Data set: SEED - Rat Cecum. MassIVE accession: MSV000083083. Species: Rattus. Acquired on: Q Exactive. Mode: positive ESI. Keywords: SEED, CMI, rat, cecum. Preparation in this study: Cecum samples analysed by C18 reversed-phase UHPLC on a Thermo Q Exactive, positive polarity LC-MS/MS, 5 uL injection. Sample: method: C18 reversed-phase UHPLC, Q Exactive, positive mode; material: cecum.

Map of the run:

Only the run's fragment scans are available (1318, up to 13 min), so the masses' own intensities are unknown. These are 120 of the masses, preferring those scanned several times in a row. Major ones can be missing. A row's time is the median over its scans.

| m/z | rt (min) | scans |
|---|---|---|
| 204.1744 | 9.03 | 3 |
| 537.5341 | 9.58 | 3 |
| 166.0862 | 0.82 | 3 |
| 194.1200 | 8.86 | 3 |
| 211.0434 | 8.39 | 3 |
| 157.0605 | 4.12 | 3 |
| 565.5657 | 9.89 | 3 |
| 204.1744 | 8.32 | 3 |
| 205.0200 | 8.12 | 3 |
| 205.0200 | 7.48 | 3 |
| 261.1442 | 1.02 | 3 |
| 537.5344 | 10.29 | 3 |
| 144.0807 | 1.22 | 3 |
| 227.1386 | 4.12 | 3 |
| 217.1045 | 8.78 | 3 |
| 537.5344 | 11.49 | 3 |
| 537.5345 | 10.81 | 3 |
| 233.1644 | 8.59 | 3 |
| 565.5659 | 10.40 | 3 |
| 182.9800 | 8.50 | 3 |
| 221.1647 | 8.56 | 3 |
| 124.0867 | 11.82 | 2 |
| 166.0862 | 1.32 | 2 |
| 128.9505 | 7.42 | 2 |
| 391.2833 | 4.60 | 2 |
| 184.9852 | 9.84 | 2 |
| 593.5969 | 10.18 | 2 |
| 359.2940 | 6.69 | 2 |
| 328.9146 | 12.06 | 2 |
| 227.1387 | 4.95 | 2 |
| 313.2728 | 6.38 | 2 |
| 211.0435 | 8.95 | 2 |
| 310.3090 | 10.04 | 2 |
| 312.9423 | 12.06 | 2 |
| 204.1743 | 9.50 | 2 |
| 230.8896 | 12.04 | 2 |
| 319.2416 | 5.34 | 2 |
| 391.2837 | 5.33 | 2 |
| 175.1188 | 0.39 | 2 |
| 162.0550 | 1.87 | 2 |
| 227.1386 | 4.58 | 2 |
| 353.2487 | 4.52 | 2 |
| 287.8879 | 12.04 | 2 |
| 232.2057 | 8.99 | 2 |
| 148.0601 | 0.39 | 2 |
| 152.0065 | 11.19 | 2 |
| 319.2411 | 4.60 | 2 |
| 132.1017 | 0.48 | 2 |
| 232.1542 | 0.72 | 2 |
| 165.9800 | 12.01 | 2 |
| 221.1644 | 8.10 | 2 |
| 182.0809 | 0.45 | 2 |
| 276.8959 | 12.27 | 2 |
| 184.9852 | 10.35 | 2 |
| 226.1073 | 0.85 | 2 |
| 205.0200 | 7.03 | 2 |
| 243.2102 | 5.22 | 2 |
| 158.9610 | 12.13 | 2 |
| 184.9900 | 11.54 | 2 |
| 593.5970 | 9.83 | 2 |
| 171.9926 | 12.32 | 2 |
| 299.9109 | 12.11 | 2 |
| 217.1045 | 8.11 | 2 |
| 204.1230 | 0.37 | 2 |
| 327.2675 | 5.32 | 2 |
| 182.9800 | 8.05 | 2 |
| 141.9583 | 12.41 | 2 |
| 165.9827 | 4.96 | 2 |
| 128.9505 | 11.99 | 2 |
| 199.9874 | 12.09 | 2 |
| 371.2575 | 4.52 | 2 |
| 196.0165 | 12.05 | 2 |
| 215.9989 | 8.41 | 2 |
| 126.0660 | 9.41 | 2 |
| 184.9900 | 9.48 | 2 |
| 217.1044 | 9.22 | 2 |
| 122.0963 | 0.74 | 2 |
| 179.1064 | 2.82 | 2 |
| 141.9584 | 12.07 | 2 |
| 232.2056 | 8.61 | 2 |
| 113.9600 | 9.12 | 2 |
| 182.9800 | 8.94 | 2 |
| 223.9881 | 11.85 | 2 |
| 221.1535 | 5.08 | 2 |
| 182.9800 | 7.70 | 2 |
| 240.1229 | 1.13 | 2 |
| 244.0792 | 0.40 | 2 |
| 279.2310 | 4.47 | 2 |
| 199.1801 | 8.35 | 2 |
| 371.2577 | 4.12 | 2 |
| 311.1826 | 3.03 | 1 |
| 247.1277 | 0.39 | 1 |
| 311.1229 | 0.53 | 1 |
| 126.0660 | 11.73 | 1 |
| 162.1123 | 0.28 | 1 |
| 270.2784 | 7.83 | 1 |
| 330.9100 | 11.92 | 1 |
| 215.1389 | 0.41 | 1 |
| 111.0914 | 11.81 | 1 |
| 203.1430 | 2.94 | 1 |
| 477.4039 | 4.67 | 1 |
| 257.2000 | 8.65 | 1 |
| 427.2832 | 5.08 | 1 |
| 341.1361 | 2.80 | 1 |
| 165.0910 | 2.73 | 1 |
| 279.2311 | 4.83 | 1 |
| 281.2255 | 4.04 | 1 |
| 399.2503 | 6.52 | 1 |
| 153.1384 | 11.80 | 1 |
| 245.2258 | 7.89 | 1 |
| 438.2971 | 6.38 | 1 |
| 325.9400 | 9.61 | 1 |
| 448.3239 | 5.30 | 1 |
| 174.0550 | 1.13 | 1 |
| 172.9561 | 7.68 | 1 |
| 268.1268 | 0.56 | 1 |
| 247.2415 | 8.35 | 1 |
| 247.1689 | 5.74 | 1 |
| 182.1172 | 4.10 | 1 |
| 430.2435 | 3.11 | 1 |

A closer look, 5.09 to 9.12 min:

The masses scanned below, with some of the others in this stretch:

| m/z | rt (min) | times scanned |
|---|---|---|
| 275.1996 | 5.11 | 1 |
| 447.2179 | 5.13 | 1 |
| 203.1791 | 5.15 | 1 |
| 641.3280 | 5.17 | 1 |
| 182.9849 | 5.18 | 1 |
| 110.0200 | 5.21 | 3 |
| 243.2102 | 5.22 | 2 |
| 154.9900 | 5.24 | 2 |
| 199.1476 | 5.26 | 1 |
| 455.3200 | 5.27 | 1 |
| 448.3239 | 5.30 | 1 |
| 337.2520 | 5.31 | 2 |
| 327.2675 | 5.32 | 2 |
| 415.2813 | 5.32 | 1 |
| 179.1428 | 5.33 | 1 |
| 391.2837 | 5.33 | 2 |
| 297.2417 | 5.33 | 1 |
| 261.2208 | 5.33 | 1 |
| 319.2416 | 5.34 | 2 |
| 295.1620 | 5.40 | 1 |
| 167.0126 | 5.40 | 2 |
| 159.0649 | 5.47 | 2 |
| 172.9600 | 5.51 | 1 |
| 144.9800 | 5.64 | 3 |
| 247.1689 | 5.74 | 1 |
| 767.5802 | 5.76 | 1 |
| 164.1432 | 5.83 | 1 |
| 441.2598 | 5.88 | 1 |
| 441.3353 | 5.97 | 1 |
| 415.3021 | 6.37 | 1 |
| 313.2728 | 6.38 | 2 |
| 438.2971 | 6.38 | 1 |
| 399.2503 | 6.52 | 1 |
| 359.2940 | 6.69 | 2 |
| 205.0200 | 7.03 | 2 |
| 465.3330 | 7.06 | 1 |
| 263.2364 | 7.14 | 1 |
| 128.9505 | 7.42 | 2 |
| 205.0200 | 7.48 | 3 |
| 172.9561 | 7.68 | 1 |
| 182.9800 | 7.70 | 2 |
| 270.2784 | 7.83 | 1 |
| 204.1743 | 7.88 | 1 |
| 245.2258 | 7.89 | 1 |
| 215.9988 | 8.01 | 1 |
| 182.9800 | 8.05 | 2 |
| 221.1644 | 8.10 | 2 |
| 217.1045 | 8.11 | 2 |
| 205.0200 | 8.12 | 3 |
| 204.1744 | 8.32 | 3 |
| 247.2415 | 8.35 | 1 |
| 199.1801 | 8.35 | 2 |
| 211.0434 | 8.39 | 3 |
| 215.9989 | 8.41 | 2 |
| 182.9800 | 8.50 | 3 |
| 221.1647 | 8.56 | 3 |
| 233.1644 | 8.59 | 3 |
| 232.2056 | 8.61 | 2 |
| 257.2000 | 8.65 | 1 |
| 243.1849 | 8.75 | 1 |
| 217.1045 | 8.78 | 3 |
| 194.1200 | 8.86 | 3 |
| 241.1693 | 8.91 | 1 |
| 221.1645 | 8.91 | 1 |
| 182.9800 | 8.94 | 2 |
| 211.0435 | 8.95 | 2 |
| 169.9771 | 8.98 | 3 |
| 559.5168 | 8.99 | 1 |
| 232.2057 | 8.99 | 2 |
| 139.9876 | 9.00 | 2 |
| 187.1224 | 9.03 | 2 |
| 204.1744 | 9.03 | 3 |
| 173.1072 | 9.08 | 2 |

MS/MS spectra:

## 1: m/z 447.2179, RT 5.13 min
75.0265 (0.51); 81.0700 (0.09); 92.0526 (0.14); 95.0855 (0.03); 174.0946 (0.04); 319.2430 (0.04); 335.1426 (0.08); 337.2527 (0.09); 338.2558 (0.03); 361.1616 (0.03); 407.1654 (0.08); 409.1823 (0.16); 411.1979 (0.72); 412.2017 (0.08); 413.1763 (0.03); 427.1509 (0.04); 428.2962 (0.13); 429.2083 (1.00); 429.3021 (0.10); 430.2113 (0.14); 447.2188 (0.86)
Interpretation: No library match. Tentative formulas, best first: C25H35O5S+ 0.12. Neutral losses: H2O to 429.2083, 2 H2O to 411.1979. Fragments with one fitting formula: 81.0700 C6H9+.

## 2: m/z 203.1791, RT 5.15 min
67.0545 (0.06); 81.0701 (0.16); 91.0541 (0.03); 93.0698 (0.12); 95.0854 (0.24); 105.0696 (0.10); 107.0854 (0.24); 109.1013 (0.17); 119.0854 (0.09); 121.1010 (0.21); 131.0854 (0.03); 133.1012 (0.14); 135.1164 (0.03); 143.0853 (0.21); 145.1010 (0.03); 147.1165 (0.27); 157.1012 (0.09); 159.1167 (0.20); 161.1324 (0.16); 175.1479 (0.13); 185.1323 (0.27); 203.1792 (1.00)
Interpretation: Ion formula C15H23+; adduct and structure open. Estimated probability 1.00.
Assigned peaks: 203.1792 = C15H23+ (precursor) | 175.1479 = C13H19+ | 161.1324 = C12H17+ | 159.1167 = C12H15+ | 147.1165 = C11H15+ | 145.1010 = C11H13+ | 135.1164 = C10H15+ | 133.1012 = C10H13+ | 131.0854 = C10H11+ | 121.1010 = C9H13+ | 119.0854 = C9H11+ | 109.1013 = C8H13+ | 107.0854 = C8H11+ | 105.0696 = C8H9+ | 95.0854 = C7H11+ | 93.0698 = C7H9+ | 91.0541 = C7H7+ | 81.0701 = C6H9+ | 67.0545 = C5H7+

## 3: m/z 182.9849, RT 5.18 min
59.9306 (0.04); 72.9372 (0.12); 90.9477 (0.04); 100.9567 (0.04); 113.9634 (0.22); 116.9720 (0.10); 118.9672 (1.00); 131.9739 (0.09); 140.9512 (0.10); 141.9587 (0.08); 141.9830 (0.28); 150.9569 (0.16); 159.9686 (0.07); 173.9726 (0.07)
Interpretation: Likely inorganic or metal-containing ion. Estimated probability 0.80.

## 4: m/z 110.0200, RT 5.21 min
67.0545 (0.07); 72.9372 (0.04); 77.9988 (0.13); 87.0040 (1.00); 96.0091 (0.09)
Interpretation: Likely inorganic or metal-containing ion. A better scan would help confirm this. Estimated probability 0.90.

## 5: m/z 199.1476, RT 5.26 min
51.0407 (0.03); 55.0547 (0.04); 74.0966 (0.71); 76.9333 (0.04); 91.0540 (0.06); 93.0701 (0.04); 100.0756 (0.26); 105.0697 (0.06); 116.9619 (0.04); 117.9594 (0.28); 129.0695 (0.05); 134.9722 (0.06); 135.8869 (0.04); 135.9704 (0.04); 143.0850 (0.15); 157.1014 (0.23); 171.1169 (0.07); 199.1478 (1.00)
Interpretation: Tentative composition C15H19+. Possibly formed in the source.

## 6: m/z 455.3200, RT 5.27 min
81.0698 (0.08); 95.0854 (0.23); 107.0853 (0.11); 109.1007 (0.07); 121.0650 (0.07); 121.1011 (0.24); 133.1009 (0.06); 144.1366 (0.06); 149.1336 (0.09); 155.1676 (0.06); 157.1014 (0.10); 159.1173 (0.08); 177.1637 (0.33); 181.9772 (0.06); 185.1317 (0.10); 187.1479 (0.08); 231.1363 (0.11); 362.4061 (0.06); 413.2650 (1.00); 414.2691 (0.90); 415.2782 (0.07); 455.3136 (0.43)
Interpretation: Tentative composition C22H47O9+. The call may need more than this one scan. Much of the strong signal is not assigned to this ion.

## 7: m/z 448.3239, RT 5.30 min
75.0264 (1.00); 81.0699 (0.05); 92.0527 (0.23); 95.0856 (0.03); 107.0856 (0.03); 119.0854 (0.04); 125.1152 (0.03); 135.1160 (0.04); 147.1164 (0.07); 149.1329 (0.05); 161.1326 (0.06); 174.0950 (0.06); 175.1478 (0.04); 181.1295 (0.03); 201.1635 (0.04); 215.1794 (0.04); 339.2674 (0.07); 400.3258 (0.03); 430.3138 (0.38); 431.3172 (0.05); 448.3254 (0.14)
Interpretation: Tentative composition C27H46NO2S+. Estimated probability 0.58.
Assigned peaks: 448.3254 = C27H46NO2S+ (precursor) | 430.3138 = C27H44NOS+ | 339.2674 = C24H35O+ | 215.1794 = C16H23+ | 175.1478 = C13H19+ | 174.0950 = C8H16NOS+ | 161.1326 = C12H17+ | 149.1329 = C11H17+ | 147.1164 = C11H15+ | 135.1160 = C10H15+ | 92.0527 = C3H10NS+ | 81.0699 = C6H9+ | 75.0264 = C3H7S+
Candidates for C27H47NO3S [M+H-H2O]+, with the chance of each: 0.41 CSCCNC(=O)CCC(C)C1CCC2C3C(O)CC4CC(O)CCC4(C)C3CCC12C | 0.05 CSCCNC(=O)CCC(C)C1CCC2C3CCC4CC(O)CCC4(C)C3CC(O)C12C | 0.54 something else

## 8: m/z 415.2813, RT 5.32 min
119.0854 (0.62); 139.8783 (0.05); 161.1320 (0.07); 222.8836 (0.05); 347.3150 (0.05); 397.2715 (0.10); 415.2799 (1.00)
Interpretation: Tentative composition C24H40NaO4+. Estimated probability 0.82.
Assigned peaks: 415.2799 = C24H40NaO4+ (precursor) | 397.2715 = C24H38NaO3+ | 161.1320 = C12H17+ | 119.0854 = C9H11+

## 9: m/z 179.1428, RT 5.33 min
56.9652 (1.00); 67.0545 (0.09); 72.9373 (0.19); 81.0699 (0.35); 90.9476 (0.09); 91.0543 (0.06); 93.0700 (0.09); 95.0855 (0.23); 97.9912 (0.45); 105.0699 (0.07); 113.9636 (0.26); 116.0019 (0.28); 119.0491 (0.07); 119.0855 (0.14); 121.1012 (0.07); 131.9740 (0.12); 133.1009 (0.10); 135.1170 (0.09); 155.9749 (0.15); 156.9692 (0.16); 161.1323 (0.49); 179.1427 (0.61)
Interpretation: Likely formula C12H18O ([M+H]+, ion C12H19O+). Much of the strong signal is not assigned to this ion.

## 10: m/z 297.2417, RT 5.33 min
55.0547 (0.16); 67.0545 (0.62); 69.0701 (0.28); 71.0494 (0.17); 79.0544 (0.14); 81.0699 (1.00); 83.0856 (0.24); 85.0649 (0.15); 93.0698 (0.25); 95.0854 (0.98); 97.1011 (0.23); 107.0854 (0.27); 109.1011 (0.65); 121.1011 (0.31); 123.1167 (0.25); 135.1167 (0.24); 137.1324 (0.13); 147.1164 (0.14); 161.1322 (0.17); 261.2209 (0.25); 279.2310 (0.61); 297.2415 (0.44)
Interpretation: A weak lead: FA 18:1;O2, C18H34O4, [M+H-H2O]+. Estimated probability 0.55.
Assigned peaks: 297.2415 = C18H33O3+ (precursor) | 279.2310 = C18H31O2+ | 261.2209 = C18H29O+ | 161.1322 = C12H17+ | 147.1164 = C11H15+ | 137.1324 = C10H17+ | 135.1167 = C10H15+ | 123.1167 = C9H15+ | 121.1011 = C9H13+ | 109.1011 = C8H13+ | 107.0854 = C8H11+ | 97.1011 = C7H13+ | 95.0854 = C7H11+ | 93.0698 = C7H9+ | 85.0649 = C5H9O+ | 83.0856 = C6H11+ | 81.0699 = C6H9+ | 79.0544 = C6H7+ | 71.0494 = C4H7O+ | 69.0701 = C5H9+ | 67.0545 = C5H7+ | 55.0547 = C4H7+

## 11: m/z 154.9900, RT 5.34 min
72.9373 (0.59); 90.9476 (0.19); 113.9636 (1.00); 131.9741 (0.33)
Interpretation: Likely inorganic or metal-containing ion. Estimated probability 0.80.

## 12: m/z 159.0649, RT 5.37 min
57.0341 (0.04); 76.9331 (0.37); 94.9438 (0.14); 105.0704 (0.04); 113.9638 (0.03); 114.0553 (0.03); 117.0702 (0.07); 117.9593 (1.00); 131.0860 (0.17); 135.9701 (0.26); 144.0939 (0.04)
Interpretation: Likely inorganic or metal-containing ion. Estimated probability 0.80.

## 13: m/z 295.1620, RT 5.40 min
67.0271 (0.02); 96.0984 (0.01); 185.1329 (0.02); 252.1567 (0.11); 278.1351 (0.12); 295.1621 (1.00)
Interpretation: Tentative composition C13H24N2NaO4+. Estimated probability 0.73.
Assigned peaks: 295.1621 = C13H24N2NaO4+ (precursor) | 278.1351 = C13H21NNaO4+ | 252.1567 = C12H23NNaO3+

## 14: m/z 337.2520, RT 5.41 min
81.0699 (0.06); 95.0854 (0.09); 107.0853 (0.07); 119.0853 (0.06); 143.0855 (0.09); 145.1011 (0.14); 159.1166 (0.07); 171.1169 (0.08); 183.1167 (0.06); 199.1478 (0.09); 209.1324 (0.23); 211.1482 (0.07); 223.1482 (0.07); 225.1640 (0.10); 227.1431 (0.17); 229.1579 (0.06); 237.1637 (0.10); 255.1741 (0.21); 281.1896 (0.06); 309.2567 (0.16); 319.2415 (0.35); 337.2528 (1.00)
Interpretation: Tentative composition C24H33O+. A better scan would help confirm this. Estimated probability 0.89.
Assigned peaks: 337.2528 = C24H33O+ (precursor) | 319.2415 = C24H31+ | 309.2567 = C23H33+ | 281.1896 = C20H25O+ | 255.1741 = C18H23O+ | 237.1637 = C18H21+ | 229.1579 = C16H21O+ | 227.1431 = C16H19O+ | 225.1640 = C17H21+ | 223.1482 = C17H19+ | 211.1482 = C16H19+ | 209.1324 = C16H17+ | 199.1478 = C15H19+ | 183.1167 = C14H15+ | 171.1169 = C13H15+ | 159.1166 = C12H15+ | 145.1011 = C11H13+ | 143.0855 = C11H11+ | 119.0853 = C9H11+ | 107.0853 = C8H11+ | 95.0854 = C7H11+ | 81.0699 = C6H9+

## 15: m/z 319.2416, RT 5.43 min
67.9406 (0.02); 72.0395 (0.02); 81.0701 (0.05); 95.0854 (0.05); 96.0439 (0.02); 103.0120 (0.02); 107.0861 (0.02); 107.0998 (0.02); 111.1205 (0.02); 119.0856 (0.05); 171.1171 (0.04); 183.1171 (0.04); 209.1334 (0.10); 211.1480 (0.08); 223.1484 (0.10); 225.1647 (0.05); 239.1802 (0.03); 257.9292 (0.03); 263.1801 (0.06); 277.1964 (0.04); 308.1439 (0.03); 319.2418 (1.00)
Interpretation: Tentative composition C24H31+. A better scan would help confirm this. Estimated probability 0.76.
Assigned peaks: 319.2418 = C24H31+ (precursor) | 263.1801 = C20H23+ | 223.1484 = C17H19+ | 211.1480 = C16H19+ | 183.1171 = C14H15+ | 171.1171 = C13H15+ | 119.0856 = C9H11+ | 107.0861 = C8H11+ | 95.0854 = C7H11+ | 81.0701 = C6H9+

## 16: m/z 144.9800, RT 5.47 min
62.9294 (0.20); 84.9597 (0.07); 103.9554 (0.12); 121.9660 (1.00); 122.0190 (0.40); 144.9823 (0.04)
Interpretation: Likely inorganic or metal-containing ion. Estimated probability 0.80.

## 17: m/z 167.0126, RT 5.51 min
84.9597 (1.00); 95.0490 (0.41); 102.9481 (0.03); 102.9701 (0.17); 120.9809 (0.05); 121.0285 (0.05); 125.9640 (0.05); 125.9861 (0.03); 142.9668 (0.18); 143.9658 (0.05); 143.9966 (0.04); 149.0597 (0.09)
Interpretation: Likely inorganic or metal-containing ion. Estimated probability 0.80.

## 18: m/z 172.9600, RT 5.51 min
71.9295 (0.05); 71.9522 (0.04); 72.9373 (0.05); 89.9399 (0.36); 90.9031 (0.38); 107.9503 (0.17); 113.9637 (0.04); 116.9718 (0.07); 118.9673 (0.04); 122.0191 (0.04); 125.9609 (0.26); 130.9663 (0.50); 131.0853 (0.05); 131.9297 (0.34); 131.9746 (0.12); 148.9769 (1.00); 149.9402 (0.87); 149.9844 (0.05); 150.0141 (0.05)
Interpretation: Likely inorganic or metal-containing ion. Estimated probability 0.80.

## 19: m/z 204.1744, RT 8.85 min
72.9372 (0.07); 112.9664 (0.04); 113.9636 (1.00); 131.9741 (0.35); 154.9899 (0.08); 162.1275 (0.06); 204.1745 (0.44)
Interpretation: Tentative composition C14H22N+. The call may need more than this one scan. Much of the strong signal is not assigned to this ion.

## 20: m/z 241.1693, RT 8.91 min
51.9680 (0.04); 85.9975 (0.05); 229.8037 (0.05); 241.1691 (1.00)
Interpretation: Tentative composition C16H21N2+.

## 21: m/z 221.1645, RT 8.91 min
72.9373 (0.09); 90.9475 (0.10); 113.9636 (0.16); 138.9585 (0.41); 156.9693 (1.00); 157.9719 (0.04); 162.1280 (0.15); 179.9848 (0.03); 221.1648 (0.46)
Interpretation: Likely inorganic or metal-containing ion. Estimated probability 0.80.

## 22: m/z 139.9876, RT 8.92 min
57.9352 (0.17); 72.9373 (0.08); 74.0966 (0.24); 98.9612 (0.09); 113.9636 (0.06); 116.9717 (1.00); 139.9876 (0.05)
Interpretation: Likely inorganic or metal-containing ion. Estimated probability 0.80.

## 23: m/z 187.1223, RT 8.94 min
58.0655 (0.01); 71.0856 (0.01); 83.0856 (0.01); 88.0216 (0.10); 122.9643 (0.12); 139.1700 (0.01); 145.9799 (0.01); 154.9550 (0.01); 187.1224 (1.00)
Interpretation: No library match. No confident formula. Fragments with one fitting formula: 83.0856 C6H11+, 71.0856 C5H11+, 58.0655 C3H8N+.

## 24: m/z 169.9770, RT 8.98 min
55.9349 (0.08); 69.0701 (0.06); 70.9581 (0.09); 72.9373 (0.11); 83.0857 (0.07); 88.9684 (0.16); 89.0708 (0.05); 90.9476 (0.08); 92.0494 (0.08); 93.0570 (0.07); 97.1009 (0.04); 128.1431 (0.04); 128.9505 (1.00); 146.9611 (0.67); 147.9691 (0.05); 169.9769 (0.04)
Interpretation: Likely inorganic or metal-containing ion. Estimated probability 0.80.

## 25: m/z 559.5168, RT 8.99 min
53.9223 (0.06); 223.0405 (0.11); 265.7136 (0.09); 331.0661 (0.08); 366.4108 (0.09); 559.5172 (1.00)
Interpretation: Ion formula C34H68N2NaO2+; adduct and structure open. This ion alone may not settle the call.

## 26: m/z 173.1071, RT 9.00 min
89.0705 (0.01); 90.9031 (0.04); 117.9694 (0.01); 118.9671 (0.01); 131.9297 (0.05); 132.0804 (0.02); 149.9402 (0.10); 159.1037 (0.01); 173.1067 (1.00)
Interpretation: Likely inorganic or metal-containing ion. Estimated probability 0.80.

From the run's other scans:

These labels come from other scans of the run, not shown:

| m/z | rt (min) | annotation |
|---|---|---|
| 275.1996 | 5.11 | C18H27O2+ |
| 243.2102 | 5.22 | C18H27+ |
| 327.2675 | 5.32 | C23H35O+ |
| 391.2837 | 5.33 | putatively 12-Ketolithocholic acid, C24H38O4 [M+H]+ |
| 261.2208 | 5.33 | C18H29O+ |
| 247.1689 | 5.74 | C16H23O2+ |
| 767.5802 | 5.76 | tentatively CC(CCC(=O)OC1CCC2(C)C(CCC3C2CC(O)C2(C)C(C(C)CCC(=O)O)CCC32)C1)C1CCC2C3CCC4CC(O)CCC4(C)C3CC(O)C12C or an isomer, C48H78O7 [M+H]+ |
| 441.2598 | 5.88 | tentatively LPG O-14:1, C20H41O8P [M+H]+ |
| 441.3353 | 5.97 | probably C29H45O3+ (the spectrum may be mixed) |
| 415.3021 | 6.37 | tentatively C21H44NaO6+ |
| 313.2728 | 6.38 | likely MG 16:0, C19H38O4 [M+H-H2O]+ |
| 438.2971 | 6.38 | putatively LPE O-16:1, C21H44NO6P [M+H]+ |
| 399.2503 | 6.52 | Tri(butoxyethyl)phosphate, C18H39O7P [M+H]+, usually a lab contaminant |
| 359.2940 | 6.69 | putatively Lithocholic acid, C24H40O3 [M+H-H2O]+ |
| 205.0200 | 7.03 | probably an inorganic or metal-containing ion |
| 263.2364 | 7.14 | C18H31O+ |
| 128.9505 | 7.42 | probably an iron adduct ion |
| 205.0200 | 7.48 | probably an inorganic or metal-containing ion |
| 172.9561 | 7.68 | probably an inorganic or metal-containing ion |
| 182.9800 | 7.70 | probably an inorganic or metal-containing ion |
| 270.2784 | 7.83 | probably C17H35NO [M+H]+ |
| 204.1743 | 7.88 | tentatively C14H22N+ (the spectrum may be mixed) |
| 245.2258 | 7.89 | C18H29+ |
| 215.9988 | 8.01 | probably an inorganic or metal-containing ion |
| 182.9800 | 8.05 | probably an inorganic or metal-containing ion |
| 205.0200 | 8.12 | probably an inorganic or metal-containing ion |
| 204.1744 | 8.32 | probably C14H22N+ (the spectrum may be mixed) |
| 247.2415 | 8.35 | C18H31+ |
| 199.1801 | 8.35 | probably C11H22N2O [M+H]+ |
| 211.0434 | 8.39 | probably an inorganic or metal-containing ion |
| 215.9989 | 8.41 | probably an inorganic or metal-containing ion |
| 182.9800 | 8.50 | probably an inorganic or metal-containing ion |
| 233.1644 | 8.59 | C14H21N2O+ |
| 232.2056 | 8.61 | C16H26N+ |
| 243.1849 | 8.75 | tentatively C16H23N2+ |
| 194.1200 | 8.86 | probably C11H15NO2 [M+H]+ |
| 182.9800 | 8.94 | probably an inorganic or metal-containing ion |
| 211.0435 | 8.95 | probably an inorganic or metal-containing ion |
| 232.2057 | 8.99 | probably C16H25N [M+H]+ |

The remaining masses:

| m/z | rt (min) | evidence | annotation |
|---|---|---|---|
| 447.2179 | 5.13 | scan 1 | not assigned |
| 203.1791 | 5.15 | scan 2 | C15H23+ |
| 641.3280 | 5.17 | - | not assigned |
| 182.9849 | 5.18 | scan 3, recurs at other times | probably an inorganic or metal-containing ion (perhaps background, or a peak's tail) |
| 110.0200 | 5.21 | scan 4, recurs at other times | probably an inorganic or metal-containing ion (perhaps background, or a peak's tail) |
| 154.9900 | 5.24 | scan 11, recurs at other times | probably an inorganic or metal-containing ion (perhaps background, or a peak's tail) |
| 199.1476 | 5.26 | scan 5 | tentatively C15H19+ |
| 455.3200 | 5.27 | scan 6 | tentatively C22H47O9+ (the spectrum may be mixed) |
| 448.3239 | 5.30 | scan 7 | tentatively C27H46NO2S+ |
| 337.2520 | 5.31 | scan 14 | tentatively C24H33O+ |
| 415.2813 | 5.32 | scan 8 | tentatively C24H40NaO4+ |
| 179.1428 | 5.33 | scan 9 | probably C12H18O [M+H]+ (the spectrum may be mixed) |
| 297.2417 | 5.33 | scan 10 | tentatively FA 18:1;O2, C18H34O4 [M+H-H2O]+ |
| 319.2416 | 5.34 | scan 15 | tentatively C24H31+ |
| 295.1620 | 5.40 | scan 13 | tentatively C13H24N2NaO4+ |
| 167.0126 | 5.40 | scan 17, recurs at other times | probably an inorganic or metal-containing ion (perhaps background, or a peak's tail) |
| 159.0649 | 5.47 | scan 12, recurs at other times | probably an inorganic or metal-containing ion (perhaps background, or a peak's tail) |
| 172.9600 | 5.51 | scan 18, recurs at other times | probably an inorganic or metal-containing ion (perhaps background, or a peak's tail) |
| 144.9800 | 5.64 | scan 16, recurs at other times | probably an inorganic or metal-containing ion (perhaps background, or a peak's tail) |
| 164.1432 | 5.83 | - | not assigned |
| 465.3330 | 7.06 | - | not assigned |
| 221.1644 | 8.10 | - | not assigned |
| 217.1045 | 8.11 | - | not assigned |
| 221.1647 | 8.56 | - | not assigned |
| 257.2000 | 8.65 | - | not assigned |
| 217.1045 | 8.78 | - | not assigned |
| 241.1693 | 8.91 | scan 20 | tentatively C16H21N2+ |
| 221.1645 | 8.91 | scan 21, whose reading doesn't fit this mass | not assigned |
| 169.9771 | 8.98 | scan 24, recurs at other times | probably an inorganic or metal-containing ion (perhaps background, or a peak's tail) |
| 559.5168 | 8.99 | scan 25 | probably C34H68N2NaO2+ |
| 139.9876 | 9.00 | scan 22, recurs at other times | probably an inorganic or metal-containing ion (perhaps background, or a peak's tail) |
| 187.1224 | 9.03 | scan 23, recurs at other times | not assigned (perhaps background, or a peak's tail) |
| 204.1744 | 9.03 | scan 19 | tentatively C14H22N+ (the spectrum may be mixed) |
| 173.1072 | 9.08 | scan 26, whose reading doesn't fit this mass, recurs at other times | not assigned (perhaps background, or a peak's tail) |